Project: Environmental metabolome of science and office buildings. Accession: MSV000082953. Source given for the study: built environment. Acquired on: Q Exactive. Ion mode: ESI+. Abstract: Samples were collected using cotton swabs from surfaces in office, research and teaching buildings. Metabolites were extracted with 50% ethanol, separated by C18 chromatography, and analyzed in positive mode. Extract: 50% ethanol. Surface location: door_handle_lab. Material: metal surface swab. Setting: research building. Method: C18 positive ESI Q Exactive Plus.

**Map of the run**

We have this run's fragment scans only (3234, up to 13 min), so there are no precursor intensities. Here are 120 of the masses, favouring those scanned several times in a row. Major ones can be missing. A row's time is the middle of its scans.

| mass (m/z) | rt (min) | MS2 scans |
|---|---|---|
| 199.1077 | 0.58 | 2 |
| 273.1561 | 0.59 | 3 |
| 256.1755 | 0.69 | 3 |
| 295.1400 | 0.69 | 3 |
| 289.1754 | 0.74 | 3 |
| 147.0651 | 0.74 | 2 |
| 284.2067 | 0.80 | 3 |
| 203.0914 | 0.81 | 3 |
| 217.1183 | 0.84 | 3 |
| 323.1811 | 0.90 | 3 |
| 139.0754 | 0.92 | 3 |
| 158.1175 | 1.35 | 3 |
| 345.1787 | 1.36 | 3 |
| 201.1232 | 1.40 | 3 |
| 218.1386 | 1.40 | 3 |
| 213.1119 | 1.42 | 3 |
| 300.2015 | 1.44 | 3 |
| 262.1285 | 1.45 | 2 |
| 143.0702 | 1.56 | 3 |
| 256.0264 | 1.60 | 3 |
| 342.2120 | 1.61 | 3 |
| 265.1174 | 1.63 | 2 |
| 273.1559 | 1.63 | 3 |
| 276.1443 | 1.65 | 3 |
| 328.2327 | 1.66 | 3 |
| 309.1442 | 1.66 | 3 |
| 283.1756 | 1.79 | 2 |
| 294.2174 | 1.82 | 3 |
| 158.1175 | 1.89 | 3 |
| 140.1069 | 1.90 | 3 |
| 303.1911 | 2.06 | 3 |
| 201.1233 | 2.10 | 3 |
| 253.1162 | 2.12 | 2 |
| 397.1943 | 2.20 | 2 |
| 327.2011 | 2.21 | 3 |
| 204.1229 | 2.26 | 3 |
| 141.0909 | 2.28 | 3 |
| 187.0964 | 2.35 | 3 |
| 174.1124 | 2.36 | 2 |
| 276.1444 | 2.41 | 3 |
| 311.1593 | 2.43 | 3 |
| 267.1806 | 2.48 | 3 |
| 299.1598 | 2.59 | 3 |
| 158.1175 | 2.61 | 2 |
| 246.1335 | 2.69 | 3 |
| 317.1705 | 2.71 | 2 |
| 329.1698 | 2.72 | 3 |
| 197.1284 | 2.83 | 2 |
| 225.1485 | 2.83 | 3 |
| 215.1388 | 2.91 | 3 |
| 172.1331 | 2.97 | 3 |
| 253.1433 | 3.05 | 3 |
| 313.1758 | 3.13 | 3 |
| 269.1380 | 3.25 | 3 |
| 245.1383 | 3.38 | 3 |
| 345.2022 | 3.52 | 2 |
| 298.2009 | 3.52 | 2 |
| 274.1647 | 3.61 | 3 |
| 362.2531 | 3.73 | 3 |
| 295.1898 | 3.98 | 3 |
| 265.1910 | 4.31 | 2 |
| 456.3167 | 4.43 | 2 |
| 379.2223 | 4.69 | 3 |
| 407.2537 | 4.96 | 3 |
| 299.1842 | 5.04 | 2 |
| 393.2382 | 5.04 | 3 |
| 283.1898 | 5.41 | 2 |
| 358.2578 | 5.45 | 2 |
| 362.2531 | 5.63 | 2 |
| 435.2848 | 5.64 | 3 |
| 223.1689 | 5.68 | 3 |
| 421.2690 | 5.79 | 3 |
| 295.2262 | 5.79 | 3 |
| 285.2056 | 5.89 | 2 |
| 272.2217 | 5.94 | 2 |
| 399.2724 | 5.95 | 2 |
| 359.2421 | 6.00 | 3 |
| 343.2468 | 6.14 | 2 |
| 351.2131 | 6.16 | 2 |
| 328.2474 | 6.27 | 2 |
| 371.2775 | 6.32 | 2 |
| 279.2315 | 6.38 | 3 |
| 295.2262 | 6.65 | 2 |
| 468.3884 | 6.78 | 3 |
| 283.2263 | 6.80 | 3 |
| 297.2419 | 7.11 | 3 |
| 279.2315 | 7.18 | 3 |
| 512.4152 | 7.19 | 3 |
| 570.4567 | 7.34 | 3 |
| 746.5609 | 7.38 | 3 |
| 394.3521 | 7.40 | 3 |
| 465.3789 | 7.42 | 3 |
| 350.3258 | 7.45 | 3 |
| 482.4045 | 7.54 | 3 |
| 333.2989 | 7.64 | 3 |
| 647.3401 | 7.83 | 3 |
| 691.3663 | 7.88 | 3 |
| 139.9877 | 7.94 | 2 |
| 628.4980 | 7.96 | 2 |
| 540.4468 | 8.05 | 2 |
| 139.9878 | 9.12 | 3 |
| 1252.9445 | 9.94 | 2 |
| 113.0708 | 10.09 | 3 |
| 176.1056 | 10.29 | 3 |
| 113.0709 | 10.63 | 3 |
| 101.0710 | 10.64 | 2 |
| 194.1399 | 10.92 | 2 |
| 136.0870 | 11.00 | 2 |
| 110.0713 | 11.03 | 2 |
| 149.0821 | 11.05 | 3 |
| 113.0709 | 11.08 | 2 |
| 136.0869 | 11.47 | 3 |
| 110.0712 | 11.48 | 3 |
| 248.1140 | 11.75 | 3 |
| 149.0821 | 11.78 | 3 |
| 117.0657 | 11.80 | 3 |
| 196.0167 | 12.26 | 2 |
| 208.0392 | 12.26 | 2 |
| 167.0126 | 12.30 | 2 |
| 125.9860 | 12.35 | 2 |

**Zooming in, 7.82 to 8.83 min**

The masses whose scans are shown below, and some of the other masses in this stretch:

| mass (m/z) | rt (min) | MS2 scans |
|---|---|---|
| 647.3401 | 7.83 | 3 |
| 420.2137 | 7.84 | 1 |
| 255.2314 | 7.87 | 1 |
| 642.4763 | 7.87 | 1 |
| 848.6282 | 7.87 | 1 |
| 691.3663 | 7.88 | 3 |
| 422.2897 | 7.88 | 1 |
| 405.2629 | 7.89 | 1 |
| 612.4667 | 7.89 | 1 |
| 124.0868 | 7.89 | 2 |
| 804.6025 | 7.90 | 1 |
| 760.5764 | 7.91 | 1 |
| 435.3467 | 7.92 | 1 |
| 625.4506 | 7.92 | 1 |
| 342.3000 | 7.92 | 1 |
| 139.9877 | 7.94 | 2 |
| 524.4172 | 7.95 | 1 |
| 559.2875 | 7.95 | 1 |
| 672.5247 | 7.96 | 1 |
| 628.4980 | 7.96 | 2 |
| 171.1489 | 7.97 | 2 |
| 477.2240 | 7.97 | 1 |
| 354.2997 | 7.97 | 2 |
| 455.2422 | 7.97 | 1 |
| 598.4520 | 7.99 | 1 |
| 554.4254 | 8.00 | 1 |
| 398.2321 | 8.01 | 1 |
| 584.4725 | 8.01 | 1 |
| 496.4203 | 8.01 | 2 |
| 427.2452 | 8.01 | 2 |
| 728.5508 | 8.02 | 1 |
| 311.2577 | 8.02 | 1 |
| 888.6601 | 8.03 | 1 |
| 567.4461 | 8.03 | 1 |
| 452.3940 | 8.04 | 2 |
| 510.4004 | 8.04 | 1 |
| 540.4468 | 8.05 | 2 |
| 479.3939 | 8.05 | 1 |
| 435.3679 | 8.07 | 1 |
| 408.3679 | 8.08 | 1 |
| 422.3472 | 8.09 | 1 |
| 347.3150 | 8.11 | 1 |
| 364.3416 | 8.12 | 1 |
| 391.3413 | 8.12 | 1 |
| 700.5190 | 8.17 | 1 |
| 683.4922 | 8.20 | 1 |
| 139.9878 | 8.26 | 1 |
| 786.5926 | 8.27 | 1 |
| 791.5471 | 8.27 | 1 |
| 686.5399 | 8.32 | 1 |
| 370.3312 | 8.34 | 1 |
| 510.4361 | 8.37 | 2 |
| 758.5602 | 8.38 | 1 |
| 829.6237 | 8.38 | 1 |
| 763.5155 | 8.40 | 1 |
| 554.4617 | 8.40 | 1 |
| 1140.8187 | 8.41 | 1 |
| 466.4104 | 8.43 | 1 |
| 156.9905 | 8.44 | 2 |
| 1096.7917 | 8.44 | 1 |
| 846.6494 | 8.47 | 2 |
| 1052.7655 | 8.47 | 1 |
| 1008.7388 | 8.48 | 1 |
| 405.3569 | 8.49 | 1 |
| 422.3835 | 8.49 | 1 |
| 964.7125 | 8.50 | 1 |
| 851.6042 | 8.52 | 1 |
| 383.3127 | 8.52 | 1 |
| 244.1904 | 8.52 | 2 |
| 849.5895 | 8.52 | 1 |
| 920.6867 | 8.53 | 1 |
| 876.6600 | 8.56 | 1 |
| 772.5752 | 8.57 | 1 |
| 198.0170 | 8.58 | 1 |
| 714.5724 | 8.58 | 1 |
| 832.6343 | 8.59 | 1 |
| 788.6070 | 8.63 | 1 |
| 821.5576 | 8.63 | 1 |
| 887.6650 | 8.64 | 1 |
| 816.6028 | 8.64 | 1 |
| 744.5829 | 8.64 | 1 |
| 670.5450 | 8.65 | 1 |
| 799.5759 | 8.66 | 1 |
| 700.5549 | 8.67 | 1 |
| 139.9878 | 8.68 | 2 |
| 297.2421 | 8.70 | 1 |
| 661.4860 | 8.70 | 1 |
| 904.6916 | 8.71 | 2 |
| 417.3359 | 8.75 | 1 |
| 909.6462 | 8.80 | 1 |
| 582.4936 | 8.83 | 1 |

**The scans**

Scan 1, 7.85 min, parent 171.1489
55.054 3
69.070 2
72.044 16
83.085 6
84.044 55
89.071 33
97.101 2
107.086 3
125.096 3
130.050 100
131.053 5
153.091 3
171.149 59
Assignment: Ion C9H19N2O+, likely [M+H]+ of C9H18N2O; structure open. Estimated probability 0.80.
Peak assignments:
72.044 C3H6NO+ (C6H13N lost)
83.085 C6H11+ (C3H8N2O lost)
84.044 C4H6NO+ (C5H13N lost)
89.071 C3H9N2O+ (C6H10 lost)
171.149 precursor
Ranked candidates for C9H18N2O [M+H]+:
26% 3-Cyclohexyl-1,1-dimethylurea, CN(C)C(=O)NC1CCCCC1
74% not listed

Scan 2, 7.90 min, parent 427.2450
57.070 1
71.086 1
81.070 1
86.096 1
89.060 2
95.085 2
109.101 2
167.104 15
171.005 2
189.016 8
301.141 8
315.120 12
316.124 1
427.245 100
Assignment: Ion C24H36NaO5+, likely [M+Na]+ of C24H36O5; structure open. Estimated probability 0.95.
Peak assignments:
57.070 C4H9+
71.086 C5H11+
81.070 C6H9+
95.085 C7H11+
109.101 C8H13+
167.104 C8H16NaO2+
189.016 C8H6NaO4+
301.141 C16H22NaO4+ (C8H14O lost)
315.120 C16H20NaO5+ (C8H16 lost)
427.245 precursor
Ranked candidates for C24H36O5 [M+Na]+:
8% CCCCC(CC)COC(=O)c1ccccc1C(=O)OCC(CC)CCC(C)=O (in silico)
5% 2-O-octanoyl 1-O-octyl benzene-1,2-dicarboxylate, CCCCCCCCOC(=O)c1ccccc1C(=O)OC(=O)CCCCCCC
87% not listed

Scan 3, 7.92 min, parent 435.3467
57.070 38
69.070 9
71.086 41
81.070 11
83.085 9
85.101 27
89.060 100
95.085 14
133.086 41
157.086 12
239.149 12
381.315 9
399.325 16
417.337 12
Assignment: Ion formula C27H47O4+; adduct and structure open. Estimated probability 1.00.
Peak assignments:
57.070 C4H9+
69.070 C5H9+
71.086 C5H11+
81.070 C6H9+
83.085 C6H11+
85.101 C6H13+
95.085 C7H11+
157.086 C8H13O3+
381.315 C27H41O+ (3 H2O lost)
399.325 C27H43O2+ (2 H2O lost)
417.337 C27H45O3+ (H2O lost)
Ranked candidates for C27H46O4 [M+H]+:
5% cholest-7-en-3beta,5alpha,6alpha,9alpha-tetrol, CC(C)CCCC(C)C1CCC2C3=CC(O)C4(O)CC(O)CCC4(C)C3(O)CCC21C
4% CC(C)CCCC(C)C1CCC2C3CC(=O)OC4(O)CC(O)CCC4(C)C3CCC12C (in silico)
4% CC(C)CCCC(C)C1CCC2C3OC(=O)CC4C(O)C(O)CCC4(C)C3CCC12C
87% not listed

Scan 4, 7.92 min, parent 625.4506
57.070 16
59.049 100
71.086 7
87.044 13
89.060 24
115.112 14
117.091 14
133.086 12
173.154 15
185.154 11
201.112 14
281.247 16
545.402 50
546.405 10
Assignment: Low-mass fragments fit 173.154 C10H21O2+, 133.086 C6H13O3+, 117.091 C6H13O2+, 115.112 C7H15O+, 89.060 C4H9O2+, 87.044 C4H7O2+, 71.086 C5H11+, 59.049 C3H7O+, 57.070 C4H9+. Often a marker: 89.060 (polyethylene glycol unit); isomers are possible. Ranked ion formulas (unconfirmed): C32H65O11+ 0.40.

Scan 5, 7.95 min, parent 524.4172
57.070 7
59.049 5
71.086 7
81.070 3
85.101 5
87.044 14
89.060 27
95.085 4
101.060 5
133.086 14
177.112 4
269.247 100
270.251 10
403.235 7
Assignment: Low-mass fragments fit 133.086 C6H13O3+, 89.060 C4H9O2+, 87.044 C4H7O2+, 71.086 C5H11+, 59.049 C3H7O+, 57.070 C4H9+. Often a marker: 89.060 (polyethylene glycol unit); isomers are possible.

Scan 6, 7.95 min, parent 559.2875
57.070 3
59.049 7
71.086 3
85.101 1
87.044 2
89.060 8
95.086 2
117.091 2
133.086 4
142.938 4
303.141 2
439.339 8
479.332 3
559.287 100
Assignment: Neutral losses: SO3 to 479.332. Low-mass fragments fit 133.086 C6H13O3+, 117.091 C6H13O2+, 95.086 C7H11+, 89.060 C4H9O2+, 87.044 C4H7O2+, 85.101 C6H13+, 71.086 C5H11+, 59.049 C3H7O+, 57.070 C4H9+. Often a marker: 133.086 (polyethylene glycol unit), 89.060 (polyethylene glycol unit); isomers are possible.

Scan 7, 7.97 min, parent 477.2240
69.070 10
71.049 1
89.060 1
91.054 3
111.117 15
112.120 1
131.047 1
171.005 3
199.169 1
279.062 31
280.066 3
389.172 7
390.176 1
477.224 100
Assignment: [M+Na]+ of C27H34O6; a weak lead is CC(C)C(=O)OCC(C)(C)C(OC(=O)c1ccccc1C(=O)OCc1ccccc1)C(C)C or something close to it. Estimated probability 0.52.
Peak assignments:
69.070 C5H9+
91.054 C7H7+
111.117 C8H15+
279.062 C15H12NaO4+ (C12H22O2 lost)
389.172 C23H26NaO4+ (C4H8O2 lost)
477.224 precursor

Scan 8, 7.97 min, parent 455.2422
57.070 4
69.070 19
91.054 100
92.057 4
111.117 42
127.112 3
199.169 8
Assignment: Appears at about the same time as scan 7, and together they fit one molecule, C27H34O6, as [M+Na]+ there and [M+H]+ here. That would make the ion C27H35O6+.
Peak assignments:
69.070 C5H9+
91.054 C7H7+
111.117 C8H15+
199.169 C12H23O2+

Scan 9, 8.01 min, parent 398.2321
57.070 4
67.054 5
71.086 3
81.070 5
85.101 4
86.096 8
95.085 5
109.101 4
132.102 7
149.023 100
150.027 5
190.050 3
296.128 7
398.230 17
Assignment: Ion formula C24H32NO4+; adduct and structure open. Estimated probability 0.99.
Peak assignments:
57.070 C4H9+
67.054 C5H7+
81.070 C6H9+
85.101 C6H13+
86.096 C5H12N+
95.085 C7H11+
132.102 C6H14NO2+
149.023 C8H5O3+
296.128 C18H18NO3+ (C6H14O lost)
398.230 precursor

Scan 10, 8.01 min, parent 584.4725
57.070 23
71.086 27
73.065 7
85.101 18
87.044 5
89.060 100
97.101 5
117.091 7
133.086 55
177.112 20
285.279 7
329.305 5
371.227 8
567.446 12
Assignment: Level 3: related to the [M+NH4]+ ion of Polidocanol, CCCCCCCCCCCCOCCOCCOCCOCCOCCOCCOCCOCCOCCO, with -O (-15.9949 Da). Likely C30H62O9, observed as [M+NH4]+. Likely change: one oxygen fewer (a deoxy form). The link is tentative.
Peak assignments:
57.070 C4H9+
71.086 C5H11+
73.065 C4H9O+
85.101 C6H13+
87.044 C4H7O2+
89.060 C4H9O2+
97.101 C7H13+
117.091 C6H13O2+
133.086 C6H13O3+
177.112 C8H17O4+
285.279 C18H37O2+
567.446 C30H63O9+ (NH3 lost)

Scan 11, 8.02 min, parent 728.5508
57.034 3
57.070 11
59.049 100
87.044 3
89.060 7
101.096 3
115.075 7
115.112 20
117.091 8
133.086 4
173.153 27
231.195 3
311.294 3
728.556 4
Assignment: Low-mass fragments fit 173.153 C10H21O2+, 117.091 C6H13O2+, 115.112 C7H15O+, 115.075 C6H11O2+, 89.060 C4H9O2+, 59.049 C3H7O+, 57.070 C4H9+. Ranked ion formulas (unconfirmed): C37H78NO12+ 0.27.

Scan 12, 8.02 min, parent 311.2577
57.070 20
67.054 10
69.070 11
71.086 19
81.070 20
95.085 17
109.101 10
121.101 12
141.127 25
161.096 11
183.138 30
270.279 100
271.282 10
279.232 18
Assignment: Ion formula C19H35O3+; adduct and structure open. Estimated probability 1.00.
Peak assignments:
57.070 C4H9+
67.054 C5H7+
69.070 C5H9+
71.086 C5H11+
81.070 C6H9+
95.085 C7H11+
109.101 C8H13+
121.101 C9H13+ (C10H22O3 lost)
141.127 C9H17O+ (C10H18O2 lost)
161.096 C11H13O+
183.138 C11H19O2+ (C8H16O lost)
279.232 C18H31O2+ (CH4O lost)

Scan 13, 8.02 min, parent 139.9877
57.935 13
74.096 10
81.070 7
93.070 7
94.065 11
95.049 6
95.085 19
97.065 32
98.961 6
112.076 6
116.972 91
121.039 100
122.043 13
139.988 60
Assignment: Reads as inorganic or metal-containing ion. A better scan would help confirm this. Estimated probability 0.78.

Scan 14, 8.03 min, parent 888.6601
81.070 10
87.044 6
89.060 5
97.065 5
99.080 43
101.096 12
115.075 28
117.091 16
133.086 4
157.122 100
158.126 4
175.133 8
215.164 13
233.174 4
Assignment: Best ion formula, uncertain: C45H94NO15+. This ion alone may not settle the call. Estimated probability 0.61.
Peak assignments:
81.070 C6H9+
87.044 C4H7O2+
89.060 C4H9O2+
97.065 C6H9O+
99.080 C6H11O+
101.096 C6H13O+
115.075 C6H11O2+
117.091 C6H13O2+
157.122 C9H17O2+
175.133 C9H19O3+
215.164 C12H23O3+
233.174 C12H25O4+

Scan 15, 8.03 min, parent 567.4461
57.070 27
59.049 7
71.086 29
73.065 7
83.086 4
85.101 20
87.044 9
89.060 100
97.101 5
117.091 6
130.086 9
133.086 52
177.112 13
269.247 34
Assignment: Appears at about the same time as scan 10, and together they fit one molecule, C30H62O9, as [M+NH4]+ there and [M+H]+ here. The ion is then C30H63O9+.
Peak assignments:
57.070 C4H9+
59.049 C3H7O+
71.086 C5H11+
73.065 C4H9O+
83.086 C6H11+
85.101 C6H13+
87.044 C4H7O2+
89.060 C4H9O2+
97.101 C7H13+
117.091 C6H13O2+
133.086 C6H13O3+
177.112 C8H17O4+
269.247 C17H33O2+

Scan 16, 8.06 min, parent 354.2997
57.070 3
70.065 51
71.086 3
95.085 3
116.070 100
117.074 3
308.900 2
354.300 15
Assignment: Likely N-Palmitoyl proline, CCCCCCCCCCCCCCCC(=O)N1CCCC1C(=O)O or a close isomer (C21H39NO3, [M+H]+). Estimated probability 0.79. Likely class: Carboxylic acids and derivatives.
Peak assignments:
70.065 C4H8N+
116.070 C5H10NO2+
354.300 precursor

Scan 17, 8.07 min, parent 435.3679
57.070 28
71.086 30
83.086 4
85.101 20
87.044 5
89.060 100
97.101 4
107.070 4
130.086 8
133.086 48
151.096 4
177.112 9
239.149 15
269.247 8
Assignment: Ion formula C24H51O6+; adduct and structure open. Estimated probability 1.00. Likely class: Organooxygen compounds.
Peak assignments:
57.070 C4H9+
71.086 C5H11+
85.101 C6H13+
87.044 C4H7O2+
151.096 C6H15O4+
239.149 C10H23O6+ (C14H28 lost)

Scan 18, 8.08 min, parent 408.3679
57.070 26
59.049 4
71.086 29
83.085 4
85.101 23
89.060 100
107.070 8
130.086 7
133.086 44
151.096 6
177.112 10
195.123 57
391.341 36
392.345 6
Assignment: [M+NH4]+ of C22H46O5; a weak lead is 2-[2-[2-(2-tetradecoxyethoxy)ethoxy]ethoxy]ethanol, CCCCCCCCCCCCCCOCCOCCOCCOCCO or something close to it. Estimated probability 0.68.
Peak assignments:
57.070 C4H9+
71.086 C5H11+
85.101 C6H13+
107.070 C4H11O3+
151.096 C6H15O4+
195.123 C8H19O5+
391.341 C22H47O5+ (NH3 lost)

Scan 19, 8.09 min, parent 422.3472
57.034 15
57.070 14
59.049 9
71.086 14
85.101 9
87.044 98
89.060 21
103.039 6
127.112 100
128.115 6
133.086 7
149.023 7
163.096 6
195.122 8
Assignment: Ion C22H48NO6+, likely [M+NH4]+ of C22H44O6; structure open. Estimated probability 0.89.
Peak assignments:
57.034 C3H5O+
57.070 C4H9+
59.049 C3H7O+
71.086 C5H11+
85.101 C6H13+
87.044 C4H7O2+
103.039 C4H7O3+
127.112 C8H15O+
163.096 C7H15O4+
195.122 C8H19O5+

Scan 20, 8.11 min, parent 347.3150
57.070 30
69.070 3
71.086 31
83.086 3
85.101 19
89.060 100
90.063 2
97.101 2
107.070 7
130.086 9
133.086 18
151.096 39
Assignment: Ion formula C20H43O4+; adduct and structure open. Estimated probability 1.00.
Peak assignments:
57.070 C4H9+
71.086 C5H11+
85.101 C6H13+
107.070 C4H11O3+
151.096 C6H15O4+ (C14H28 lost)

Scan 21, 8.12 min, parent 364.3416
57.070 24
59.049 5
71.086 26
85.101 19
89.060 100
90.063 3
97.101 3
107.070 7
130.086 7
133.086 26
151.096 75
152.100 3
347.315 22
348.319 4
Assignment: [M+NH4]+ of C20H42O4; a weak lead is 2-[2-(2-tetradecoxyethoxy)ethoxy]ethanol, CCCCCCCCCCCCCCOCCOCCOCCO or something close to it. Estimated probability 0.59.
Peak assignments:
57.070 C4H9+
59.049 C3H7O+
71.086 C5H11+
85.101 C6H13+
107.070 C4H11O3+
151.096 C6H15O4+
347.315 C20H43O4+ (NH3 lost)

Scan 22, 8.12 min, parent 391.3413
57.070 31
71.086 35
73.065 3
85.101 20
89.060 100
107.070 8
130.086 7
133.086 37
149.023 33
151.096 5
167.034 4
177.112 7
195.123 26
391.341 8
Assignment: Elutes with scan 18, and the two masses fit one molecule, C22H46O5, as [M+NH4]+ there and [M+H]+ here. So this ion is probably C22H47O5+.
Peak assignments:
57.070 C4H9+
71.086 C5H11+
85.101 C6H13+
107.070 C4H11O3+
151.096 C6H15O4+
195.123 C8H19O5+ (C14H28 lost)
391.341 precursor

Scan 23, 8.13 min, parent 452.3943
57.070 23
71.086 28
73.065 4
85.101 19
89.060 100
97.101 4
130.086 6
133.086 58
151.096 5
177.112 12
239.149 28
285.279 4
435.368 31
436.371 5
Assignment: [M+NH4]+ of C24H50O6; a weak lead is CCCCCCCCCCCCCCOCCOCCOCCOCCOCCO or something close to it. Estimated probability 0.55.
Peak assignments:
57.070 C4H9+
71.086 C5H11+
85.101 C6H13+
97.101 C7H13+
151.096 C6H15O4+
239.149 C10H23O6+
435.368 C24H51O6+ (NH3 lost)

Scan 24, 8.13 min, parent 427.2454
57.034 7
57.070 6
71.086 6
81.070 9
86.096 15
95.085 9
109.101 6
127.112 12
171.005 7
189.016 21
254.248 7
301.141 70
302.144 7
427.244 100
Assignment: Low-mass fragments fit 127.112 C8H15O+, 109.101 C8H13+, 95.085 C7H11+, 86.096 C5H12N+, 81.070 C6H9+, 71.086 C5H11+, 57.070 C4H9+, 57.034 C3H5O+. Often a marker: 86.096 (leucine or isoleucine immonium); isomers are possible.

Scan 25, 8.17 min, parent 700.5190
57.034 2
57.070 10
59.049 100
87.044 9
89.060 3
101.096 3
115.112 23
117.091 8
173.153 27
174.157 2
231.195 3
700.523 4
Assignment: [M+NH4]+ of C35H70O12; a weak lead is CCCCCCCCCCCCCC(=O)OCCOCCOCCOCCOCCOCCOCCOCCOCCOCCOC or something close to it. A better scan would help confirm this. Estimated probability 0.62.
Peak assignments:
57.070 C4H9+
59.049 C3H7O+
87.044 C4H7O2+
115.112 C7H15O+
117.091 C6H13O2+
173.153 C10H21O2+
700.523 precursor

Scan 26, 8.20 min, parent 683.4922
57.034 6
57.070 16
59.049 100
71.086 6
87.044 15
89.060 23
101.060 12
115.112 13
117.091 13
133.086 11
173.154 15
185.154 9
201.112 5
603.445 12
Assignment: Elutes with scan 25, and the two masses fit one molecule, C35H70O12, as [M+NH4]+ there and [M+H]+ here. Without that clue: Low-mass fragments fit 173.154 C10H21O2+, 133.086 C6H13O3+, 117.091 C6H13O2+, 115.112 C7H15O+, 101.060 C5H9O2+, 89.060 C4H9O2+, 87.044 C4H7O2+, 71.086 C5H11+, 59.049 C3H7O+, 57.070 C4H9+, 57.034 C3H5O+. Often a marker: 89.060 (polyethylene glycol unit); isomers are possible. Ranked ion formulas (unconfirmed): C35H71O12+ 0.30.

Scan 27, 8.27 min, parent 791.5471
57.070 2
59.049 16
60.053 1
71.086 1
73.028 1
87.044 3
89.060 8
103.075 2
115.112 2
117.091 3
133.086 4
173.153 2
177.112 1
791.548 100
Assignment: Low-mass fragments fit 173.153 C10H21O2+, 133.086 C6H13O3+, 117.091 C6H13O2+, 115.112 C7H15O+, 103.075 C5H11O2+, 89.060 C4H9O2+, 87.044 C4H7O2+, 73.028 C3H5O2+, 71.086 C5H11+, 59.049 C3H7O+, 57.070 C4H9+. Often a marker: 133.086 (polyethylene glycol unit), 89.060 (polyethylene glycol unit); isomers are possible.

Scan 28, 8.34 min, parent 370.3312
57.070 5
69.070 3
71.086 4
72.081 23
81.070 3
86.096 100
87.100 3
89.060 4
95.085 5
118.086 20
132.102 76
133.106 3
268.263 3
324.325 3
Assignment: Ion C22H44NO3+, likely [M+H]+ of C22H43NO3; structure open. Estimated probability 0.98.
Peak assignments:
57.070 C4H9+
71.086 C5H11+
72.081 C4H10N+
86.096 C5H12N+
95.085 C7H11+
118.086 C5H12NO2+
132.102 C6H14NO2+

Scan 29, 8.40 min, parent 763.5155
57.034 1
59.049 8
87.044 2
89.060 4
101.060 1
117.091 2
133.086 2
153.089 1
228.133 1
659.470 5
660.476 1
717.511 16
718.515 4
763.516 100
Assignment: Neutral losses: CH2O2 to 717.511. Low-mass fragments fit 133.086 C6H13O3+, 117.091 C6H13O2+, 101.060 C5H9O2+, 89.060 C4H9O2+, 87.044 C4H7O2+, 59.049 C3H7O+, 57.034 C3H5O+. Often a marker: 89.060 (polyethylene glycol unit); isomers are possible.

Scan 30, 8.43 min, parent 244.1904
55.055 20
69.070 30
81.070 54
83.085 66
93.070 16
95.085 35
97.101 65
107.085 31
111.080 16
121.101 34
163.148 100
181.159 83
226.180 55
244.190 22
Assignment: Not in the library, but it fragments like Brassylic acid (O=C(O)CCCCCCCCCCCC(=O)O) offset by -0.9840 = +HN -O. So [M+H]+ of C13H25NO3. Suggests O replaced by NH (such as acid to amide). The scaffold is a hypothesis.
Peak assignments:
55.055 C4H7+ (C9H19NO3 lost)
69.070 C5H9+ (C8H17NO3 lost)
81.070 C6H9+ (C7H17NO3 lost)
83.085 C6H11+ (C7H15NO3 lost)
93.070 C7H9+
95.085 C7H11+ (C6H15NO3 lost)
97.101 C7H13+ (C6H13NO3 lost)
107.085 C8H11+
111.080 C7H11O+ (C6H15NO2 lost)
121.101 C9H13+
163.148 C12H19+
181.159 C12H21O+ (CH5NO2 lost)
226.180 C13H24NO2+ (H2O lost)
244.190 precursor

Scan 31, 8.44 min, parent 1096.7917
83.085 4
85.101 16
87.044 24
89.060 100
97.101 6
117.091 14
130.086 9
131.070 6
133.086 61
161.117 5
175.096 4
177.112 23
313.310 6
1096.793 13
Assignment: [M+NH4]+ of C54H110O20; a weak lead is CCCCCCCCCCCCCCCCOCCOCCOCCOCCOCCOCCOCCOCCOCCOCCOCCOCCOCCOCCOCCOCCOCCOCCOCCO or something close to it. Estimated probability 0.51.
Peak assignments:
83.085 C6H11+
85.101 C6H13+
87.044 C4H7O2+
89.060 C4H9O2+
97.101 C7H13+
117.091 C6H13O2+
131.070 C6H11O3+
133.086 C6H13O3+
161.117 C8H17O3+
175.096 C8H15O4+
177.112 C8H17O4+
313.310 C20H41O2+
1096.793 precursor
Ranked candidates for C54H110O20 [M+NH4]+:
36% CCCCCCCCCCCCCCCCOCCOCCOCCOCCOCCOCCOCCOCCOCCOCCOCCOCCOCCOCCOCCOCCOCCOCCOCCO
64% not listed

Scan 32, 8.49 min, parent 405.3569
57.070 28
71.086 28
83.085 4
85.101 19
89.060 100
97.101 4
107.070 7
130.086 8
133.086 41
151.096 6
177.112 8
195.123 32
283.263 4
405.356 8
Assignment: Ion C23H49O5+, likely [M+H]+ of C23H48O5; structure open. Estimated probability 0.99. Likely class: Organooxygen compounds.
Peak assignments:
57.070 C4H9+
71.086 C5H11+
85.101 C6H13+
107.070 C4H11O3+
151.096 C6H15O4+
195.123 C8H19O5+
405.356 precursor

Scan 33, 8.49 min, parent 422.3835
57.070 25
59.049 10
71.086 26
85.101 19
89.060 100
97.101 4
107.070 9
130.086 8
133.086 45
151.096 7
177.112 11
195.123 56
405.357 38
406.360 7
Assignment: Appears at about the same time as scan 32, and the two masses fit one molecule, C23H48O5, as [M+H]+ there and [M+NH4]+ here. [M+NH4]+ of C23H48O5; a weak lead is 2-[2-[2-(2-pentadecoxyethoxy)ethoxy]ethoxy]ethanol, CCCCCCCCCCCCCCCOCCOCCOCCOCCO or something close to it. Estimated probability 0.70.
Peak assignments:
57.070 C4H9+
59.049 C3H7O+
71.086 C5H11+
85.101 C6H13+
97.101 C7H13+
107.070 C4H11O3+
151.096 C6H15O4+
195.123 C8H19O5+
405.357 C23H49O5+ (NH3 lost)

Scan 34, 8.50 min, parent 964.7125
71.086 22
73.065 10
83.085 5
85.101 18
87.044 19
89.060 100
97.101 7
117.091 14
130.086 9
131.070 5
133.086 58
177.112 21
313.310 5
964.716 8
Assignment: Ion C48H102NO17+, likely [M+NH4]+ of C48H98O17; structure open. Estimated probability 0.97.
Peak assignments:
71.086 C5H11+
73.065 C4H9O+
83.085 C6H11+
85.101 C6H13+
87.044 C4H7O2+
89.060 C4H9O2+
97.101 C7H13+
117.091 C6H13O2+
131.070 C6H11O3+
133.086 C6H13O3+
177.112 C8H17O4+
313.310 C20H41O2+
964.716 precursor

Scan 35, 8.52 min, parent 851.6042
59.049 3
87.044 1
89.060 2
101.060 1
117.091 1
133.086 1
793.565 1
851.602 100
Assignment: Best ion formula, uncertain: C43H88NaO14+. This ion alone may not settle the call. Estimated probability 0.65.
Peak assignments:
59.049 C3H7O+
87.044 C4H7O2+
89.060 C4H9O2+
101.060 C5H9O2+
117.091 C6H13O2+
133.086 C6H13O3+
851.602 precursor

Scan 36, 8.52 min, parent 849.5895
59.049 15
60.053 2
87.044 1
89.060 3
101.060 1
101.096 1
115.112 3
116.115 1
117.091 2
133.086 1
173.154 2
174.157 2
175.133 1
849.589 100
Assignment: Low-mass fragments fit 173.154 C10H21O2+, 133.086 C6H13O3+, 117.091 C6H13O2+, 115.112 C7H15O+, 101.096 C6H13O+, 101.060 C5H9O2+, 89.060 C4H9O2+, 87.044 C4H7O2+, 59.049 C3H7O+. Often a marker: 89.060 (polyethylene glycol unit); isomers are possible.

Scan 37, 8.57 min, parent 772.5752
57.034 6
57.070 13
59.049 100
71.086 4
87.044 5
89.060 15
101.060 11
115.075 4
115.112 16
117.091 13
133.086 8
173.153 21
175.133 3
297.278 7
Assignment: Low-mass fragments fit 173.153 C10H21O2+, 133.086 C6H13O3+, 117.091 C6H13O2+, 115.112 C7H15O+, 101.060 C5H9O2+, 89.060 C4H9O2+, 87.044 C4H7O2+, 59.049 C3H7O+, 57.070 C4H9+, 57.034 C3H5O+. Often a marker: 89.060 (polyethylene glycol unit); isomers are possible.

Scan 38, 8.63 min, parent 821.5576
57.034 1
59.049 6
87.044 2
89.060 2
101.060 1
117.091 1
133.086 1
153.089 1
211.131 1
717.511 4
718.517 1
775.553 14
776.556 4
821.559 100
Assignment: Neutral losses: CH2O2 to 775.553. Low-mass fragments fit 133.086 C6H13O3+, 117.091 C6H13O2+, 101.060 C5H9O2+, 89.060 C4H9O2+, 87.044 C4H7O2+, 59.049 C3H7O+, 57.034 C3H5O+. Often a marker: 89.060 (polyethylene glycol unit); isomers are possible.

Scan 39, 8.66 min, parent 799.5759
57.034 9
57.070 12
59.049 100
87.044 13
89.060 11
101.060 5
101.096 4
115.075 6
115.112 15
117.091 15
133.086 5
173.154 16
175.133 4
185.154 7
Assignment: Low-mass fragments fit 173.154 C10H21O2+, 133.086 C6H13O3+, 117.091 C6H13O2+, 115.112 C7H15O+, 115.075 C6H11O2+, 101.060 C5H9O2+, 89.060 C4H9O2+, 87.044 C4H7O2+, 59.049 C3H7O+, 57.070 C4H9+, 57.034 C3H5O+.

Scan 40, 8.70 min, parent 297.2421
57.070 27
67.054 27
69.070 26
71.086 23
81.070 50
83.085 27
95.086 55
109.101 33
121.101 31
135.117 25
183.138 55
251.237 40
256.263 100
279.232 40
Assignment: Ion formula C18H33O3+; adduct and structure open. Estimated probability 1.00.
Peak assignments:
57.070 C4H9+
67.054 C5H7+
69.070 C5H9+
71.086 C5H11+
81.070 C6H9+
83.085 C6H11+
95.086 C7H11+
109.101 C8H13+ (C10H20O3 lost)
121.101 C9H13+ (C9H20O3 lost)
135.117 C10H15+ (C8H18O3 lost)
183.138 C11H19O2+ (C7H14O lost)
251.237 C17H31O+ (CH2O2 lost)
279.232 C18H31O2+ (H2O lost)

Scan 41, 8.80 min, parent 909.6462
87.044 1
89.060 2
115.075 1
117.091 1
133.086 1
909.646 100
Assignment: Ion C46H94NaO15+, likely [M+Na]+ of C46H94O15; structure open. This ion alone may not settle the call. Estimated probability 0.73.
Peak assignments:
87.044 C4H7O2+
89.060 C4H9O2+
115.075 C6H11O2+
117.091 C6H13O2+
133.086 C6H13O3+
909.646 precursor

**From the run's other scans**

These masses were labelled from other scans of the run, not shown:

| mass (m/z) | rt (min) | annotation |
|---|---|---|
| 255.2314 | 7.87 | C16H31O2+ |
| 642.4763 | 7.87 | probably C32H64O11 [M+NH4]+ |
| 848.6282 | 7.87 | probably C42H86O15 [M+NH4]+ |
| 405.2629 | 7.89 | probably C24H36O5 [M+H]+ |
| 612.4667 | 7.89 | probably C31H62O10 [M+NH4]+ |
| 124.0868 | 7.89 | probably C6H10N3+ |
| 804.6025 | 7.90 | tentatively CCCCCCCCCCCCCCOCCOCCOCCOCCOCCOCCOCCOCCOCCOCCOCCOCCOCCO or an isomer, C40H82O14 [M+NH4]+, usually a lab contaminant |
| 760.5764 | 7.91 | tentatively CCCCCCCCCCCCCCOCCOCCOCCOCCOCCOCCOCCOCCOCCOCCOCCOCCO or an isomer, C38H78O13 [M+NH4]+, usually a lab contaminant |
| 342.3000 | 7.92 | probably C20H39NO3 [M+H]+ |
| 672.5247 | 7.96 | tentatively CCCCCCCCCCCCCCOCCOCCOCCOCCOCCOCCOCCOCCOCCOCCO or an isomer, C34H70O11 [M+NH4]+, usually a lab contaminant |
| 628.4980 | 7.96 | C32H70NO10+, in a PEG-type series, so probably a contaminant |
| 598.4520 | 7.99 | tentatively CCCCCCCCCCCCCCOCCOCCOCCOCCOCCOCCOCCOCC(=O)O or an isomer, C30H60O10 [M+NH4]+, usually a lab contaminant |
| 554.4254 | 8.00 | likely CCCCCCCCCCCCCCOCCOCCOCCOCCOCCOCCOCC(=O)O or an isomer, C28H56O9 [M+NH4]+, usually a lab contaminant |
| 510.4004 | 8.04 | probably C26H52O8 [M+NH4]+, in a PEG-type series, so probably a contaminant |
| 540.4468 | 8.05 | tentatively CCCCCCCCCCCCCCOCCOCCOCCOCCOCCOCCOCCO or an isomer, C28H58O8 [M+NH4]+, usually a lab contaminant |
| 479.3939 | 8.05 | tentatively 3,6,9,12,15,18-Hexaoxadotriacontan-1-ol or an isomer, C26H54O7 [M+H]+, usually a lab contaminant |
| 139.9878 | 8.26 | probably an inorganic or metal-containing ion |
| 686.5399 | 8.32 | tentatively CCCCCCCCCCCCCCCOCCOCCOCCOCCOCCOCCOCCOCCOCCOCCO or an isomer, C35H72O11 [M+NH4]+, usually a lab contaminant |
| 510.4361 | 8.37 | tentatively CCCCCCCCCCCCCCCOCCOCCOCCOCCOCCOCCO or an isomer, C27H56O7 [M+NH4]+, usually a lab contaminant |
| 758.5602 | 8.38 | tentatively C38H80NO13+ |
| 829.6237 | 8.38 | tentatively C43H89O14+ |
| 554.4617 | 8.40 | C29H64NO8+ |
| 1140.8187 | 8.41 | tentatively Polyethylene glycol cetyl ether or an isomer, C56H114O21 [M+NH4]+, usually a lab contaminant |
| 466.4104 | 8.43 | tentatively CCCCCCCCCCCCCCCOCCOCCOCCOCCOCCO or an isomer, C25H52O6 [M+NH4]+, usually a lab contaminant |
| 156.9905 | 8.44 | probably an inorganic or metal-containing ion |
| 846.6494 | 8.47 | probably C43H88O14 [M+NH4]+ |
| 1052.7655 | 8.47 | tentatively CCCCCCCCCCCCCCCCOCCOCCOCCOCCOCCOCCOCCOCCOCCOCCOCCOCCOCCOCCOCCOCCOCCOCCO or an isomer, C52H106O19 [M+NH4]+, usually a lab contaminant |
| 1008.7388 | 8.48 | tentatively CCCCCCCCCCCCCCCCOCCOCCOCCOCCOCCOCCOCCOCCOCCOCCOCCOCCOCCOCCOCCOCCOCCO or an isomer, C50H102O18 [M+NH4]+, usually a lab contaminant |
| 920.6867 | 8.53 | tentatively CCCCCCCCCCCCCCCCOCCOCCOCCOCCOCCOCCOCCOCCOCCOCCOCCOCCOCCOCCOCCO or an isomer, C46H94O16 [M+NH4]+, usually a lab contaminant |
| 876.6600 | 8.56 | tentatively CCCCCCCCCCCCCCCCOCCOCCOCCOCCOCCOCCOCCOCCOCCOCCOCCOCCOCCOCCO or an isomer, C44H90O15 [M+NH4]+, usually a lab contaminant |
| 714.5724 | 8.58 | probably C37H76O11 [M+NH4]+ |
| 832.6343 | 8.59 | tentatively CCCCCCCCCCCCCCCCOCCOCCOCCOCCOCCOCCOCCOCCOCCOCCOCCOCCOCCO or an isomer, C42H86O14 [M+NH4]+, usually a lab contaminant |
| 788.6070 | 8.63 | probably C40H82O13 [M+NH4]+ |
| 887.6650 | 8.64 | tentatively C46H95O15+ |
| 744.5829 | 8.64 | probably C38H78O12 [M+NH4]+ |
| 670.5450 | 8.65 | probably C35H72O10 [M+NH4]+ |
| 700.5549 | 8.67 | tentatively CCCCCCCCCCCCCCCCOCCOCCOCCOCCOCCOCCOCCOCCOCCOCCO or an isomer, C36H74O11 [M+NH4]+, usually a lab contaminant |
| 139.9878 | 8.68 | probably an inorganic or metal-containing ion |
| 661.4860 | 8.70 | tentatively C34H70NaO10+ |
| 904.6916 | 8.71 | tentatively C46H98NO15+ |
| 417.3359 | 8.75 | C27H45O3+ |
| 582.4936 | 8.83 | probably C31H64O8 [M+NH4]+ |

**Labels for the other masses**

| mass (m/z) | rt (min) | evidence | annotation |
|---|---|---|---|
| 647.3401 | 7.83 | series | likely a PEG-type polymer or detergent, in a series 44.026 Da apart in neutral mass |
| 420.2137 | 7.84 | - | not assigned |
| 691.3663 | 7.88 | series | likely a PEG-type polymer or detergent, in a series 44.026 Da apart in neutral mass |
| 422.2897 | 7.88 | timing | probably [M+NH4]+ of the molecule that gives 405.2629 (C24H36O5) |
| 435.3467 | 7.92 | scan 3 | C27H47O4+ |
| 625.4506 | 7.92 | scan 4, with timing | probably [M+H]+ of the molecule that gives 642.4763 (C32H64O11) |
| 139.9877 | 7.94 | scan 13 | probably an inorganic or metal-containing ion |
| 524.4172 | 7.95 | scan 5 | not assigned |
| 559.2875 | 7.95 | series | likely a PEG-type polymer or detergent, in a series 44.026 Da apart in neutral mass |
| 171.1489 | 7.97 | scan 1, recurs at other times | probably C9H18N2O [M+H]+ (perhaps background, or a peak's tail) |
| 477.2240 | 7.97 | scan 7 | tentatively CC(C)C(=O)OCC(C)(C)C(OC(=O)c1ccccc1C(=O)OCc1ccccc1)C(C)C or an isomer, C27H34O6 [M+Na]+, usually a lab contaminant |
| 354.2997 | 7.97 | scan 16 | likely N-Palmitoyl proline or an isomer, C21H39NO3 [M+H]+ |
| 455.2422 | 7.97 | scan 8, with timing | probably [M+H]+ of the molecule that gives 477.2240 (C27H34O6), usually a lab contaminant |
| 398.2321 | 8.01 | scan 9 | C24H32NO4+ |
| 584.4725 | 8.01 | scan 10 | probably C30H62O9 [M+NH4]+, in a PEG-type series, so probably a contaminant |
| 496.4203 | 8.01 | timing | probably [M+NH4]+ of the molecule that gives 479.3939 (tentatively 3,6,9,12,15,18-Hexaoxadotriacontan-1-ol or an isomer), usually a lab contaminant |
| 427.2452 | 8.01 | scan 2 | probably C24H36O5 [M+Na]+ |
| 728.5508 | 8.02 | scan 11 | not assigned |
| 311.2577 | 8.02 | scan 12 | C19H35O3+ |
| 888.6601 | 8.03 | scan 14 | tentatively C45H94NO15+ |
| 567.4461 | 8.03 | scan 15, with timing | probably [M+H]+ of the molecule that gives 584.4725 (C30H62O9), in a PEG-type series, so probably a contaminant |
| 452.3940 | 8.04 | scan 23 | tentatively CCCCCCCCCCCCCCOCCOCCOCCOCCOCCO or an isomer, C24H50O6 [M+NH4]+, usually a lab contaminant |
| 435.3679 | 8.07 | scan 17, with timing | probably [M+H]+ of the molecule that gives 452.3940 (tentatively CCCCCCCCCCCCCCOCCOCCOCCOCCOCCO or an isomer), usually a lab contaminant |
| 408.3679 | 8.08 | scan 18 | tentatively 2-[2-[2-(2-tetradecoxyethoxy)ethoxy]ethoxy]ethanol or an isomer, C22H46O5 [M+NH4]+, usually a lab contaminant |
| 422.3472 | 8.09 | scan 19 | probably C22H44O6 [M+NH4]+ |
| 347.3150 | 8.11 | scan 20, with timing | probably [M+H]+ of the molecule that gives 364.3416 (tentatively 2-[2-(2-tetradecoxyethoxy)ethoxy]ethanol or an isomer), usually a lab contaminant |
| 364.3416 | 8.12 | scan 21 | tentatively 2-[2-(2-tetradecoxyethoxy)ethoxy]ethanol or an isomer, C20H42O4 [M+NH4]+, usually a lab contaminant |
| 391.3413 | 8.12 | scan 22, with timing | probably [M+H]+ of the molecule that gives 408.3679 (C22H46O5), usually a lab contaminant |
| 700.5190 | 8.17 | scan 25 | tentatively CCCCCCCCCCCCCC(=O)OCCOCCOCCOCCOCCOCCOCCOCCOCCOCCOC or an isomer, C35H70O12 [M+NH4]+, usually a lab contaminant |
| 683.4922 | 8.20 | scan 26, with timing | probably [M+H]+ of the molecule that gives 700.5190 (C35H70O12), usually a lab contaminant |
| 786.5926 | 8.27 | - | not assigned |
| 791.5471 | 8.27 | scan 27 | not assigned |
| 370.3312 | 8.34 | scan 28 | probably C22H43NO3 [M+H]+ |
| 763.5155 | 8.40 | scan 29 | not assigned |
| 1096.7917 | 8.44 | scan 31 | tentatively CCCCCCCCCCCCCCCCOCCOCCOCCOCCOCCOCCOCCOCCOCCOCCOCCOCCOCCOCCOCCOCCOCCOCCOCCO or an isomer, C54H110O20 [M+NH4]+, usually a lab contaminant |
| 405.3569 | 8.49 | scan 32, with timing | probably [M+H]+ of the molecule that gives 422.3835 (C23H48O5), usually a lab contaminant |
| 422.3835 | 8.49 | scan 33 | tentatively 2-[2-[2-(2-pentadecoxyethoxy)ethoxy]ethoxy]ethanol or an isomer, C23H48O5 [M+NH4]+, usually a lab contaminant |
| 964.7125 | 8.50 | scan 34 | probably C48H98O17 [M+NH4]+ |
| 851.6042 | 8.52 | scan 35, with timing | probably [M+Na]+ of the molecule that gives 846.6494 (C43H88O14) |
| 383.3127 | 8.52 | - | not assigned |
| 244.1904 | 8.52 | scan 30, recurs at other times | probably C13H25NO3 [M+H]+ (perhaps background, or a peak's tail) |
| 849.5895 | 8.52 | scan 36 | not assigned |
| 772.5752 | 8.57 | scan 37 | not assigned |
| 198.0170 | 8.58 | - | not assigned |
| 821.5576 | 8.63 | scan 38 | not assigned |
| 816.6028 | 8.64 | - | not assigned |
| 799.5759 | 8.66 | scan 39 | not assigned |
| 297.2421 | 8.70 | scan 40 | C18H33O3+ |
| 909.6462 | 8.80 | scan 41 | probably C46H94O15 [M+Na]+ |

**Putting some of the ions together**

- At 7.87 min, 2 masses probably come from one molecule, C32H64O11: 642.4763 [M+NH4]+ and 625.4506 [M+H]+.
- At 7.89 min, 2 masses probably come from one molecule, C24H36O5: 405.2629 [M+H]+ and 422.2897 [M+NH4]+.
- At 7.97 min, 2 masses probably come from one molecule, tentatively CC(C)C(=O)OCC(C)(C)C(OC(=O)c1ccccc1C(=O)OCc1ccccc1)C(C)C or an isomer (C27H34O6), usually a lab contaminant: 477.2240 [M+Na]+ and 455.2422 [M+H]+.
- At 8.01 min, 2 masses probably come from one molecule, C30H62O9, in a PEG-type series, so probably a contaminant: 584.4725 [M+NH4]+ and 567.4461 [M+H]+.
- At 8.04 min, 2 masses probably come from one molecule, tentatively CCCCCCCCCCCCCCOCCOCCOCCOCCOCCO or an isomer (C24H50O6), usually a lab contaminant: 452.3940 [M+NH4]+ and 435.3679 [M+H]+.
- At 8.05 min, 2 masses probably come from one molecule, tentatively 3,6,9,12,15,18-Hexaoxadotriacontan-1-ol or an isomer (C26H54O7), usually a lab contaminant: 479.3939 [M+H]+ and 496.4203 [M+NH4]+.
- At 8.08 min, 2 masses probably come from one molecule, tentatively 2-[2-[2-(2-tetradecoxyethoxy)ethoxy]ethoxy]ethanol or an isomer (C22H46O5), usually a lab contaminant: 408.3679 [M+NH4]+ and 391.3413 [M+H]+.
- At 8.12 min, 2 masses probably come from one molecule, tentatively 2-[2-(2-tetradecoxyethoxy)ethoxy]ethanol or an isomer (C20H42O4), usually a lab contaminant: 364.3416 [M+NH4]+ and 347.3150 [M+H]+.
- At 8.17 min, 2 masses probably come from one molecule, tentatively CCCCCCCCCCCCCC(=O)OCCOCCOCCOCCOCCOCCOCCOCCOCCOCCOC or an isomer (C35H70O12), usually a lab contaminant: 700.5190 [M+NH4]+ and 683.4922 [M+H]+.
- At 8.47 min, 2 masses probably come from one molecule, C43H88O14: 846.6494 [M+NH4]+ and 851.6042 [M+Na]+.
- At 8.49 min, 2 masses probably come from one molecule, tentatively 2-[2-[2-(2-pentadecoxyethoxy)ethoxy]ethoxy]ethanol or an isomer (C23H48O5), usually a lab contaminant: 422.3835 [M+NH4]+ and 405.3569 [M+H]+.